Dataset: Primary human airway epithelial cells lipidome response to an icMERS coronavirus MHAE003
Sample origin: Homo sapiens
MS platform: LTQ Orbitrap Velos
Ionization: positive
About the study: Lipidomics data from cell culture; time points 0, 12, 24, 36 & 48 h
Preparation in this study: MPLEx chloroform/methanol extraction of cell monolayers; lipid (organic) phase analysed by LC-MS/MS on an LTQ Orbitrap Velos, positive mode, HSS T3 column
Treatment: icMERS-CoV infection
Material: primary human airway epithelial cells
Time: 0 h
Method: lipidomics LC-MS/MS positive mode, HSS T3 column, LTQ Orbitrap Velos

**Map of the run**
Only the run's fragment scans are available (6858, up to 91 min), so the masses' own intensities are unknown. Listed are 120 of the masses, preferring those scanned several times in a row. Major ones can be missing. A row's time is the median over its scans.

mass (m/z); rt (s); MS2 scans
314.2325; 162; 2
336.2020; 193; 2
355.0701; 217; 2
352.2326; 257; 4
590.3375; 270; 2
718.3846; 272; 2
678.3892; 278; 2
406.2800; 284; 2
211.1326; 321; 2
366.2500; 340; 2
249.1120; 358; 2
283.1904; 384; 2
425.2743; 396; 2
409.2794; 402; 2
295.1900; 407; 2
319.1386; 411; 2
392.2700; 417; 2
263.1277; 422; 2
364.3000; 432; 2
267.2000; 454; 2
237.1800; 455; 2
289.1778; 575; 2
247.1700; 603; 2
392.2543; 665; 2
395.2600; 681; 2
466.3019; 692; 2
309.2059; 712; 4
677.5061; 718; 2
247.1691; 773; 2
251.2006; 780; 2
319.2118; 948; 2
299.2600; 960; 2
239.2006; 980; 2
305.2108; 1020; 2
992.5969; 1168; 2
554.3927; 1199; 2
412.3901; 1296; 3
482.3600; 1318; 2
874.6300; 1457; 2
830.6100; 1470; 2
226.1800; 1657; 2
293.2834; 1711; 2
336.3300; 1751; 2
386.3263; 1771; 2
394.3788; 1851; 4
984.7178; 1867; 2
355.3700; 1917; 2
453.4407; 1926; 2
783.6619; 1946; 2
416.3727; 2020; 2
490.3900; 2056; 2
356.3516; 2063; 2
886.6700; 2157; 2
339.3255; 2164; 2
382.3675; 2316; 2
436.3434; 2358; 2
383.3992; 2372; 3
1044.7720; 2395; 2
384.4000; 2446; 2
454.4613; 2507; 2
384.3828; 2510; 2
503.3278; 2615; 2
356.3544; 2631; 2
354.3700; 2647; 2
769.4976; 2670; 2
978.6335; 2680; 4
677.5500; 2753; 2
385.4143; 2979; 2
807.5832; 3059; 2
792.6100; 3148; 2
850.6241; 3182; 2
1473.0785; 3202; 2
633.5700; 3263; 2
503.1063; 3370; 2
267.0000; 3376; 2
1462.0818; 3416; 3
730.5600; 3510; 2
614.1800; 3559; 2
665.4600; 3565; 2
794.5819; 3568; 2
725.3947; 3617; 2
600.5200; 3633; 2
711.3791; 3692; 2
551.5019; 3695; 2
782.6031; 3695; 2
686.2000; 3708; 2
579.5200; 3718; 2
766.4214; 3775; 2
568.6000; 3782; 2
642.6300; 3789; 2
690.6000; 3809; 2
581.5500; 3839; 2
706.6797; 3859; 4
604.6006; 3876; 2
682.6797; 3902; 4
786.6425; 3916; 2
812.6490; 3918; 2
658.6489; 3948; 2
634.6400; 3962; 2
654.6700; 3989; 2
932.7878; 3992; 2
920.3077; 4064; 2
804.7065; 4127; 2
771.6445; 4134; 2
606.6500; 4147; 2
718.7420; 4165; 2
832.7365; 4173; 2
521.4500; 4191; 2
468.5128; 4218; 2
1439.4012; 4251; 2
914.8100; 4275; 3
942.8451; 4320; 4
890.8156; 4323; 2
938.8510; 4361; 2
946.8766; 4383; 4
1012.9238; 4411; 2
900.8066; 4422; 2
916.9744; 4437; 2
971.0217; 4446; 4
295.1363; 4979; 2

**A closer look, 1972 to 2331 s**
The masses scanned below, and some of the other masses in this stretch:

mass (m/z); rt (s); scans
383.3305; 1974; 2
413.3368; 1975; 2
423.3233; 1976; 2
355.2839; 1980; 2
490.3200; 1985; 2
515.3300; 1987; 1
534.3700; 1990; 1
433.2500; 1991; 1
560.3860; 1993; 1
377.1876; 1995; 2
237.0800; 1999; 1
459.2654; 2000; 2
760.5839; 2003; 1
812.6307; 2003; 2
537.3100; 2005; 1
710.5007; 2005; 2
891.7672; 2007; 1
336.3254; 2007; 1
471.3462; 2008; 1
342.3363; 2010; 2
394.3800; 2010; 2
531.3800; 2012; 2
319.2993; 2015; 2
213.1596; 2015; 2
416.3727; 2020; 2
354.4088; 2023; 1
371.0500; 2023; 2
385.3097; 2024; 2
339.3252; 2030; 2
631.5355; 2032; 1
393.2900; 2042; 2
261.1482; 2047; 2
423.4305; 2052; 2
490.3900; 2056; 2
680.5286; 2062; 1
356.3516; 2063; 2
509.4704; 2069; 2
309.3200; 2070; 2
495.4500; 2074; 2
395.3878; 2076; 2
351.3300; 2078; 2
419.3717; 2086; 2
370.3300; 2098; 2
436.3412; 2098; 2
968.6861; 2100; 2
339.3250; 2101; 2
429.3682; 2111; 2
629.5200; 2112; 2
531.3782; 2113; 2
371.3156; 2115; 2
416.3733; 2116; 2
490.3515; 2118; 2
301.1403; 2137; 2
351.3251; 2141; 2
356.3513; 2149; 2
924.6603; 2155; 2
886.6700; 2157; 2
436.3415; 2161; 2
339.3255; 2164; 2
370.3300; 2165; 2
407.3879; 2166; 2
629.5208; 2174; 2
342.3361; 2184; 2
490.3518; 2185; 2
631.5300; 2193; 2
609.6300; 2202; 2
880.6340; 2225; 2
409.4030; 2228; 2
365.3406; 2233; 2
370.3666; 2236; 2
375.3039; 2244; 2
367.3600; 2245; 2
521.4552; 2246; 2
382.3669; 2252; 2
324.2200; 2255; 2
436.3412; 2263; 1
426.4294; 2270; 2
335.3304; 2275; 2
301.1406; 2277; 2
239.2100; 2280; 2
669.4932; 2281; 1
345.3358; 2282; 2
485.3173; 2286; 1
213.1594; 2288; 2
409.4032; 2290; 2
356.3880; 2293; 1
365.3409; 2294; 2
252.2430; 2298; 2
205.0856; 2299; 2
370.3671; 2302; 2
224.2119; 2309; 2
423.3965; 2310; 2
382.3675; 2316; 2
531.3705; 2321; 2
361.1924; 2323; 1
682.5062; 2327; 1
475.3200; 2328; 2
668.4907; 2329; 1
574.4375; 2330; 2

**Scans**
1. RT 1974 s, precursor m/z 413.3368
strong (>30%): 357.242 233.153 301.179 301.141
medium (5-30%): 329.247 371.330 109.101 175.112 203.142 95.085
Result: By mass alone: 109.101 C8H13+, 95.085 C7H11+.

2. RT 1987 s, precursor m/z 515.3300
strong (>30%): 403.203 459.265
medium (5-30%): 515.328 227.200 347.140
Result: Tentative composition C31H48O4P+. A better scan would help confirm this. (p = 0.67).
Fragment ions:
m/z 515.328 precursor
m/z 459.265 C27H40O4P+ (loss of C4H8)
m/z 403.203 C23H32O4P+
m/z 347.140 C19H24O4P+

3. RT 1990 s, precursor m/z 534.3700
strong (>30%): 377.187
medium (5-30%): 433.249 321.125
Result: Ranked ion formulas (unconfirmed): C31H53NO4P+, score 0.33.

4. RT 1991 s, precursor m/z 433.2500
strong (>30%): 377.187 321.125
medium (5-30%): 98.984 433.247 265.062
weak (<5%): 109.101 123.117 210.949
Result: C25H38O4P+; most likely C25H37O4P as [M+H]+. No structure assigned. (p = 0.84).
Fragment ions:
m/z 433.247 precursor
m/z 377.187 C21H30O4P+ (loss of C4H8)
m/z 321.125 C17H22O4P+
m/z 265.062 C13H14O4P+
m/z 123.117 C9H15+
m/z 109.101 C8H13+
m/z 98.984 H4O4P+

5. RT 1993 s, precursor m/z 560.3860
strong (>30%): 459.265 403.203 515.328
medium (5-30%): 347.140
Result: Neutral losses: C2H7N to 515.328. Ranked ion formulas (unconfirmed): C33H55NO4P+, score 0.16.

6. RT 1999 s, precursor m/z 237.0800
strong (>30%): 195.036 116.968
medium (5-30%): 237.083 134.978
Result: Tentative composition C10H13N4OS+. A better scan would help confirm this. Some main peaks are unassigned, so the spectrum may be mixed.

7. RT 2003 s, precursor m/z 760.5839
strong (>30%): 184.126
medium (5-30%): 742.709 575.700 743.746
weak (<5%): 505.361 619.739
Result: A weak lead: PC 34:1, C42H82NO8P, [M+H]+. (p = 0.60)

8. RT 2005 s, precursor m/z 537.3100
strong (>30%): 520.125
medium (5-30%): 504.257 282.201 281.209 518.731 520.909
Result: Reads as siloxane background ion. A better scan would help confirm this. (p = 0.93)

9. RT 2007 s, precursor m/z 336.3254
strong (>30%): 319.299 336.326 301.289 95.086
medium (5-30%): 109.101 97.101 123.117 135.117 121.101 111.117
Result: A weak lead: FA 22:2 amide, C22H41NO, [M+H]+. (p = 0.81).
Fragment ions:
m/z 336.326 precursor
m/z 319.299 C22H39O+ (loss of NH3)
m/z 301.289 C22H37+ (loss of H2O + NH3)
m/z 135.117 C10H15+
m/z 123.117 C9H15+
m/z 121.101 C9H13+
m/z 111.117 C8H15+
m/z 109.101 C8H13+
m/z 97.101 C7H13+
m/z 95.086 C7H11+

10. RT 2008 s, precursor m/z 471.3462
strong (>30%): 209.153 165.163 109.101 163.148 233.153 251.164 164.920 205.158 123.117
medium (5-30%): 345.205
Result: C30H47O4+; most likely C30H46O4 as [M+H]+. No structure assigned. (p = 0.81).
Fragment ions:
m/z 345.205 C21H29O4+
m/z 251.164 C15H23O3+
m/z 233.153 C15H21O2+
m/z 209.153 C13H21O2+
m/z 205.158 C14H21O+
m/z 165.163 C12H21+
m/z 163.148 C12H19+
m/z 123.117 C9H15+
m/z 109.101 C8H13+

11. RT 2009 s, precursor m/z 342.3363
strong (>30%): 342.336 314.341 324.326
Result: C21H44NO2+; most likely C21H43NO2 as [M+H]+. No structure assigned. (p = 0.89).
Fragment ions:
m/z 342.336 precursor
m/z 324.326 C21H42NO+ (loss of H2O)
m/z 314.341 C20H44NO+ (loss of CO)

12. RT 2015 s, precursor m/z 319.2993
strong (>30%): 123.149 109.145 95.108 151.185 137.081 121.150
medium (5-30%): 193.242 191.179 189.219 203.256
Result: Composition C22H39O+; not identified further. A better scan would help confirm this. Some main peaks are unassigned, so the spectrum may be mixed.

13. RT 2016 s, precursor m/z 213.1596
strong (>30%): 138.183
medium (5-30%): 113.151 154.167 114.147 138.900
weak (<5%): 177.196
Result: Composition C11H21N2O2+; not identified further. A better scan would help confirm this. Some main peaks are unassigned, so the spectrum may be mixed.

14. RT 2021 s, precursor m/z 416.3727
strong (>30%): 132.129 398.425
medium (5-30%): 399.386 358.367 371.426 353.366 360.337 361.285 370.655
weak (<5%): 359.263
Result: Tentative composition C24H50NO4+.

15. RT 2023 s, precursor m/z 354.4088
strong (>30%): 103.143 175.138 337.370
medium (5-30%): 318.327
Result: Tentative composition C24H52N+. Some main peaks are unassigned, so the spectrum may be mixed.

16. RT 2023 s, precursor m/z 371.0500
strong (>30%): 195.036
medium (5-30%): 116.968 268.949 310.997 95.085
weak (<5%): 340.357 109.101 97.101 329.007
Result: By mass alone: 95.085 C7H11+. Ranked ion formulas (unconfirmed): C15H16FN2O4S2+, score 0.33.

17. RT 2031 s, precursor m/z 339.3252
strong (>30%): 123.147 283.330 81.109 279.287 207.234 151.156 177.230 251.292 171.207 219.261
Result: Tentative composition C22H43O2+. Some main peaks are unassigned, so the spectrum may be mixed.

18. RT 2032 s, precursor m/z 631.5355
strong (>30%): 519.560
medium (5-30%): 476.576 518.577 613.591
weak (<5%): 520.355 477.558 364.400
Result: Reads as inorganic or metal-containing ion. (p = 0.80)

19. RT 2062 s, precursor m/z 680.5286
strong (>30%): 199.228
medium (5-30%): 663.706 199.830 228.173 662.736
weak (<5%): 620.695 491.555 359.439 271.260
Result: Reads as inorganic or metal-containing ion. (p = 0.65)

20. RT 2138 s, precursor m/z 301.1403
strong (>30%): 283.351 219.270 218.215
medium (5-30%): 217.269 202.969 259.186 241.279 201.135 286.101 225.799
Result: Tentative composition C16H22NaO4+. Another ion of the same compound would help confirm this. Some main peaks are unassigned, so the spectrum may be mixed.

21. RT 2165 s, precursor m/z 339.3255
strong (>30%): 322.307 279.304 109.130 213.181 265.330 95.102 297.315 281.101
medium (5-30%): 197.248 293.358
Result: Tentative composition C22H43O2+. Some main peaks are unassigned, so the spectrum may be mixed.

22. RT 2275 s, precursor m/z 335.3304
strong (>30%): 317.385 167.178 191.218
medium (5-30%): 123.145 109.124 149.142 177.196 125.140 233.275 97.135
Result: Composition C23H43O+; not identified further. A better scan would help confirm this. Some main peaks are unassigned, so the spectrum may be mixed.

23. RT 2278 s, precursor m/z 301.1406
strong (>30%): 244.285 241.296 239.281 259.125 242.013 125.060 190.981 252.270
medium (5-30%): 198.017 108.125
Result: Tentative composition C16H22NaO4+. A better scan would help confirm this. Some main peaks are unassigned, so the spectrum may be mixed.

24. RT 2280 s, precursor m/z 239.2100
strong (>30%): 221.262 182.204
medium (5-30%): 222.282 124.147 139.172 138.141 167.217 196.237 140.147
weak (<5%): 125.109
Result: Composition C14H27N2O+; not identified further. A better scan would help confirm this. Some main peaks are unassigned, so the spectrum may be mixed.

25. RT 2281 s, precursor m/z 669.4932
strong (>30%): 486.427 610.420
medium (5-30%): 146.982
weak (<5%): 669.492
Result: A weak lead: SM 30:1;O2, C35H71N2O6P, [M+Na]+. (p = 0.54).
Fragment ions:
m/z 669.492 precursor
m/z 610.420 C32H62NNaO6P+ (loss of C3H9N)
m/z 146.982 C2H5NaO4P+

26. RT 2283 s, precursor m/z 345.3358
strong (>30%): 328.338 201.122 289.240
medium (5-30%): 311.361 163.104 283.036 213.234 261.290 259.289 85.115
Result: Tentative composition C21H45O3+. Some main peaks are unassigned, so the spectrum may be mixed.

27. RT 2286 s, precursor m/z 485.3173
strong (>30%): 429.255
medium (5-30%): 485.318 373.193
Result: Tentative composition C30H46O3P+. (p = 0.60). Likely class: Benzene and substituted derivatives.
Fragment ions:
m/z 485.318 precursor
m/z 429.255 C26H38O3P+ (loss of C4H8)
m/z 373.193 C22H30O3P+

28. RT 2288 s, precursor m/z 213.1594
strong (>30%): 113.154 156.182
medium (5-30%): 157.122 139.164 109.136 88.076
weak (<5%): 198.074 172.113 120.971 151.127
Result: Tentative composition C11H21N2O2+. Some main peaks are unassigned, so the spectrum may be mixed.

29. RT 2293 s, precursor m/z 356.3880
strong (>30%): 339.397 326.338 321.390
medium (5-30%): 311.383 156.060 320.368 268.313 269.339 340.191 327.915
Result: Tentative composition C23H50NO+. A better scan would help confirm this. Some main peaks are unassigned, so the spectrum may be mixed.

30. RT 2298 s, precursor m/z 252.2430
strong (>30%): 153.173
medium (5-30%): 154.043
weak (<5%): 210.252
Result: Composition C15H30N3+; not identified further. A better scan would help confirm this. Some main peaks are unassigned, so the spectrum may be mixed.

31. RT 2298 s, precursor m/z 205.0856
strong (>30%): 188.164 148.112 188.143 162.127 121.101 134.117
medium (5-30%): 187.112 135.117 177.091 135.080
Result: Tentative composition C12H13O3+. A better scan would help confirm this.

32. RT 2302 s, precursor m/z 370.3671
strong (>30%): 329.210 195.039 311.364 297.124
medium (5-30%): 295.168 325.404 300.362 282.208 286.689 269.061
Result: Tentative composition C23H48NO2+. A better scan would help confirm this. Some main peaks are unassigned, so the spectrum may be mixed.

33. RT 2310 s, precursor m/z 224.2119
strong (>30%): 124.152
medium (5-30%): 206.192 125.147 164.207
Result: Composition C13H26N3+; not identified further. A better scan would help confirm this. Some main peaks are unassigned, so the spectrum may be mixed.

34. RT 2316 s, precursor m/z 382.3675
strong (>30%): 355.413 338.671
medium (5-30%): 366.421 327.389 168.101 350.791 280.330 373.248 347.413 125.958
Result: Composition C24H48NO2+; not identified further. A better scan would help confirm this. Some main peaks are unassigned, so the spectrum may be mixed.

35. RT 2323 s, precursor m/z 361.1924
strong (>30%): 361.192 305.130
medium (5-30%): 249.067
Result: Tentative composition C21H30O3P+. (p = 0.63).
Fragment ions:
m/z 361.192 precursor
m/z 305.130 C17H22O3P+ (loss of C4H8)
m/z 249.067 C13H14O3P+
Chance of each structure for C21H29O3P [M+H]+:
CC(C)(C)c1ccc(OP(C)(=O)Oc2ccc(C(C)(C)C)cc2)cc1: 0.19
CC(C)(C)c1ccccc1OP(C)(=O)Oc1ccccc1C(C)(C)C (in silico): 0.03
not listed: 0.78

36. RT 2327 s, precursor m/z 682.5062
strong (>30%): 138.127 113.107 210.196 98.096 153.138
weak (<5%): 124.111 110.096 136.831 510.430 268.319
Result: By mass alone: 153.138 C9H17N2+, 138.127 C9H16N+, 113.107 C6H13N2+, 98.096 C6H12N+.

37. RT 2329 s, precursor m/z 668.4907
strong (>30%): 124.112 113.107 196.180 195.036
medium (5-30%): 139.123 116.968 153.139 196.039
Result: By mass alone: 153.139 C9H17N2+, 139.123 C8H15N2+, 124.112 C8H14N+, 113.107 C6H13N2+.

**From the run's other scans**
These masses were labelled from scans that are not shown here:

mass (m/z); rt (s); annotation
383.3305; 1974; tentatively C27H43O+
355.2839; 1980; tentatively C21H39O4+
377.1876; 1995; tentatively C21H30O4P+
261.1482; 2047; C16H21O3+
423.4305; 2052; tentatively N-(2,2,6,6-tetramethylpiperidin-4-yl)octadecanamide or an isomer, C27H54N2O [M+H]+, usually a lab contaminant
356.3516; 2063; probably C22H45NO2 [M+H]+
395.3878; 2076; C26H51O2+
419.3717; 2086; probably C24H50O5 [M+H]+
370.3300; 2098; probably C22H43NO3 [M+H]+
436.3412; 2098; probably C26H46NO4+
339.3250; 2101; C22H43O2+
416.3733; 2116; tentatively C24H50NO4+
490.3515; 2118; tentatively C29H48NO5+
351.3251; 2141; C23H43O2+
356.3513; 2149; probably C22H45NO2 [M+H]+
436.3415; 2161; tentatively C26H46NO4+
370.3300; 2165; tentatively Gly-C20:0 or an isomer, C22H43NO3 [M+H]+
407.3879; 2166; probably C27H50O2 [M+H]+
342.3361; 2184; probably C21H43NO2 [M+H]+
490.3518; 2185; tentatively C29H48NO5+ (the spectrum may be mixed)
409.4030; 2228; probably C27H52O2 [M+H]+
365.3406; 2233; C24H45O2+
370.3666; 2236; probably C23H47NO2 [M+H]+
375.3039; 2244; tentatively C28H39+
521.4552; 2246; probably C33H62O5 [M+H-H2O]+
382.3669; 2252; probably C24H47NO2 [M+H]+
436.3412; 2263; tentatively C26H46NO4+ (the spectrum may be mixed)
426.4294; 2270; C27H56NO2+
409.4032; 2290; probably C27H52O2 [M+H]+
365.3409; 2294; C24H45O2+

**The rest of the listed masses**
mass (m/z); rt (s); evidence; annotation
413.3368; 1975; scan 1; unlabelled
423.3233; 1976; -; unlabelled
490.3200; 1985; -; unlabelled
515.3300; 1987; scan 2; tentatively C31H48O4P+
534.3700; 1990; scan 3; unlabelled
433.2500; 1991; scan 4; probably C25H37O4P [M+H]+
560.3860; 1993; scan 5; unlabelled
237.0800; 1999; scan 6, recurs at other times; tentatively C10H13N4OS+ (the spectrum may be mixed) (perhaps background, or a peak's tail)
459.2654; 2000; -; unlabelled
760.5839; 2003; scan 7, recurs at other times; tentatively PC 34:1, C42H82NO8P [M+H]+ (perhaps background, or a peak's tail)
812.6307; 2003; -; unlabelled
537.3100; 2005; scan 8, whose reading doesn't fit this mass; unlabelled
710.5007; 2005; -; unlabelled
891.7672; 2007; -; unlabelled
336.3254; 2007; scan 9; tentatively FA 22:2 amide, C22H41NO [M+H]+, usually a lab contaminant
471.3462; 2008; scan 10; probably C30H46O4 [M+H]+
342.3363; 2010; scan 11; probably C21H43NO2 [M+H]+
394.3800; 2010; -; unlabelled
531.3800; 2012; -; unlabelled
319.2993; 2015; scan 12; probably C22H39O+ (the spectrum may be mixed)
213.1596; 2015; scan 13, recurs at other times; probably C11H21N2O2+ (the spectrum may be mixed) (perhaps background, or a peak's tail)
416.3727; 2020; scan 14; tentatively C24H50NO4+
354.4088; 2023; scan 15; tentatively C24H52N+ (the spectrum may be mixed)
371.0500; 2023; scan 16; unlabelled
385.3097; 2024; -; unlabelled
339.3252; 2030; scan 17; tentatively C22H43O2+ (the spectrum may be mixed)
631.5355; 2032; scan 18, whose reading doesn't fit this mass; unlabelled
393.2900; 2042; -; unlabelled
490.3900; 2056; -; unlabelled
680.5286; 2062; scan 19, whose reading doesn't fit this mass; unlabelled
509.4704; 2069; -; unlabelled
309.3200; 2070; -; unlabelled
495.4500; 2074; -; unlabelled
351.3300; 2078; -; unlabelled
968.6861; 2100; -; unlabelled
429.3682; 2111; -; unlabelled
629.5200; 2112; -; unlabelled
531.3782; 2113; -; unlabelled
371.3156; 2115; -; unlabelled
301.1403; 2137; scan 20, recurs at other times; tentatively C16H22NaO4+ (the spectrum may be mixed) (perhaps background, or a peak's tail)
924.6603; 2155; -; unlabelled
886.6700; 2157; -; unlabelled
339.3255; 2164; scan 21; tentatively C22H43O2+ (the spectrum may be mixed)
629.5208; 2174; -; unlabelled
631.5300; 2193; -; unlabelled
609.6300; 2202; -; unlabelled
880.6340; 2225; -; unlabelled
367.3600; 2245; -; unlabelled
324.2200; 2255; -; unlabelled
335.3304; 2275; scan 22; probably C23H43O+ (the spectrum may be mixed)
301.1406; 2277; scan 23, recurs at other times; tentatively C16H22NaO4+ (the spectrum may be mixed) (perhaps background, or a peak's tail)
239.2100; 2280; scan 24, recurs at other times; probably C14H27N2O+ (the spectrum may be mixed) (perhaps background, or a peak's tail)
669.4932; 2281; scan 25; tentatively SM 30:1;O2, C35H71N2O6P [M+Na]+
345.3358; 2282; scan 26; tentatively C21H45O3+ (the spectrum may be mixed)
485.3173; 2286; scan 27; tentatively C30H46O3P+
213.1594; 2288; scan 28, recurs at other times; tentatively C11H21N2O2+ (the spectrum may be mixed) (perhaps background, or a peak's tail)
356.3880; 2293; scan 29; tentatively C23H50NO+ (the spectrum may be mixed)
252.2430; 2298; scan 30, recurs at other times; probably C15H30N3+ (the spectrum may be mixed) (perhaps background, or a peak's tail)
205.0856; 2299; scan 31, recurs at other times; tentatively C12H13O3+ (perhaps background, or a peak's tail)
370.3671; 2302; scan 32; tentatively C23H48NO2+ (the spectrum may be mixed)
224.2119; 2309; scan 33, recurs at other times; probably C13H26N3+ (the spectrum may be mixed) (perhaps background, or a peak's tail)
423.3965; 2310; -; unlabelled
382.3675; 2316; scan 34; probably C24H48NO2+ (the spectrum may be mixed)
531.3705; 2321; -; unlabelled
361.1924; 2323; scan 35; tentatively C21H30O3P+
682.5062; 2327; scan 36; unlabelled
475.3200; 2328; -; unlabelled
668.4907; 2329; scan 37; unlabelled
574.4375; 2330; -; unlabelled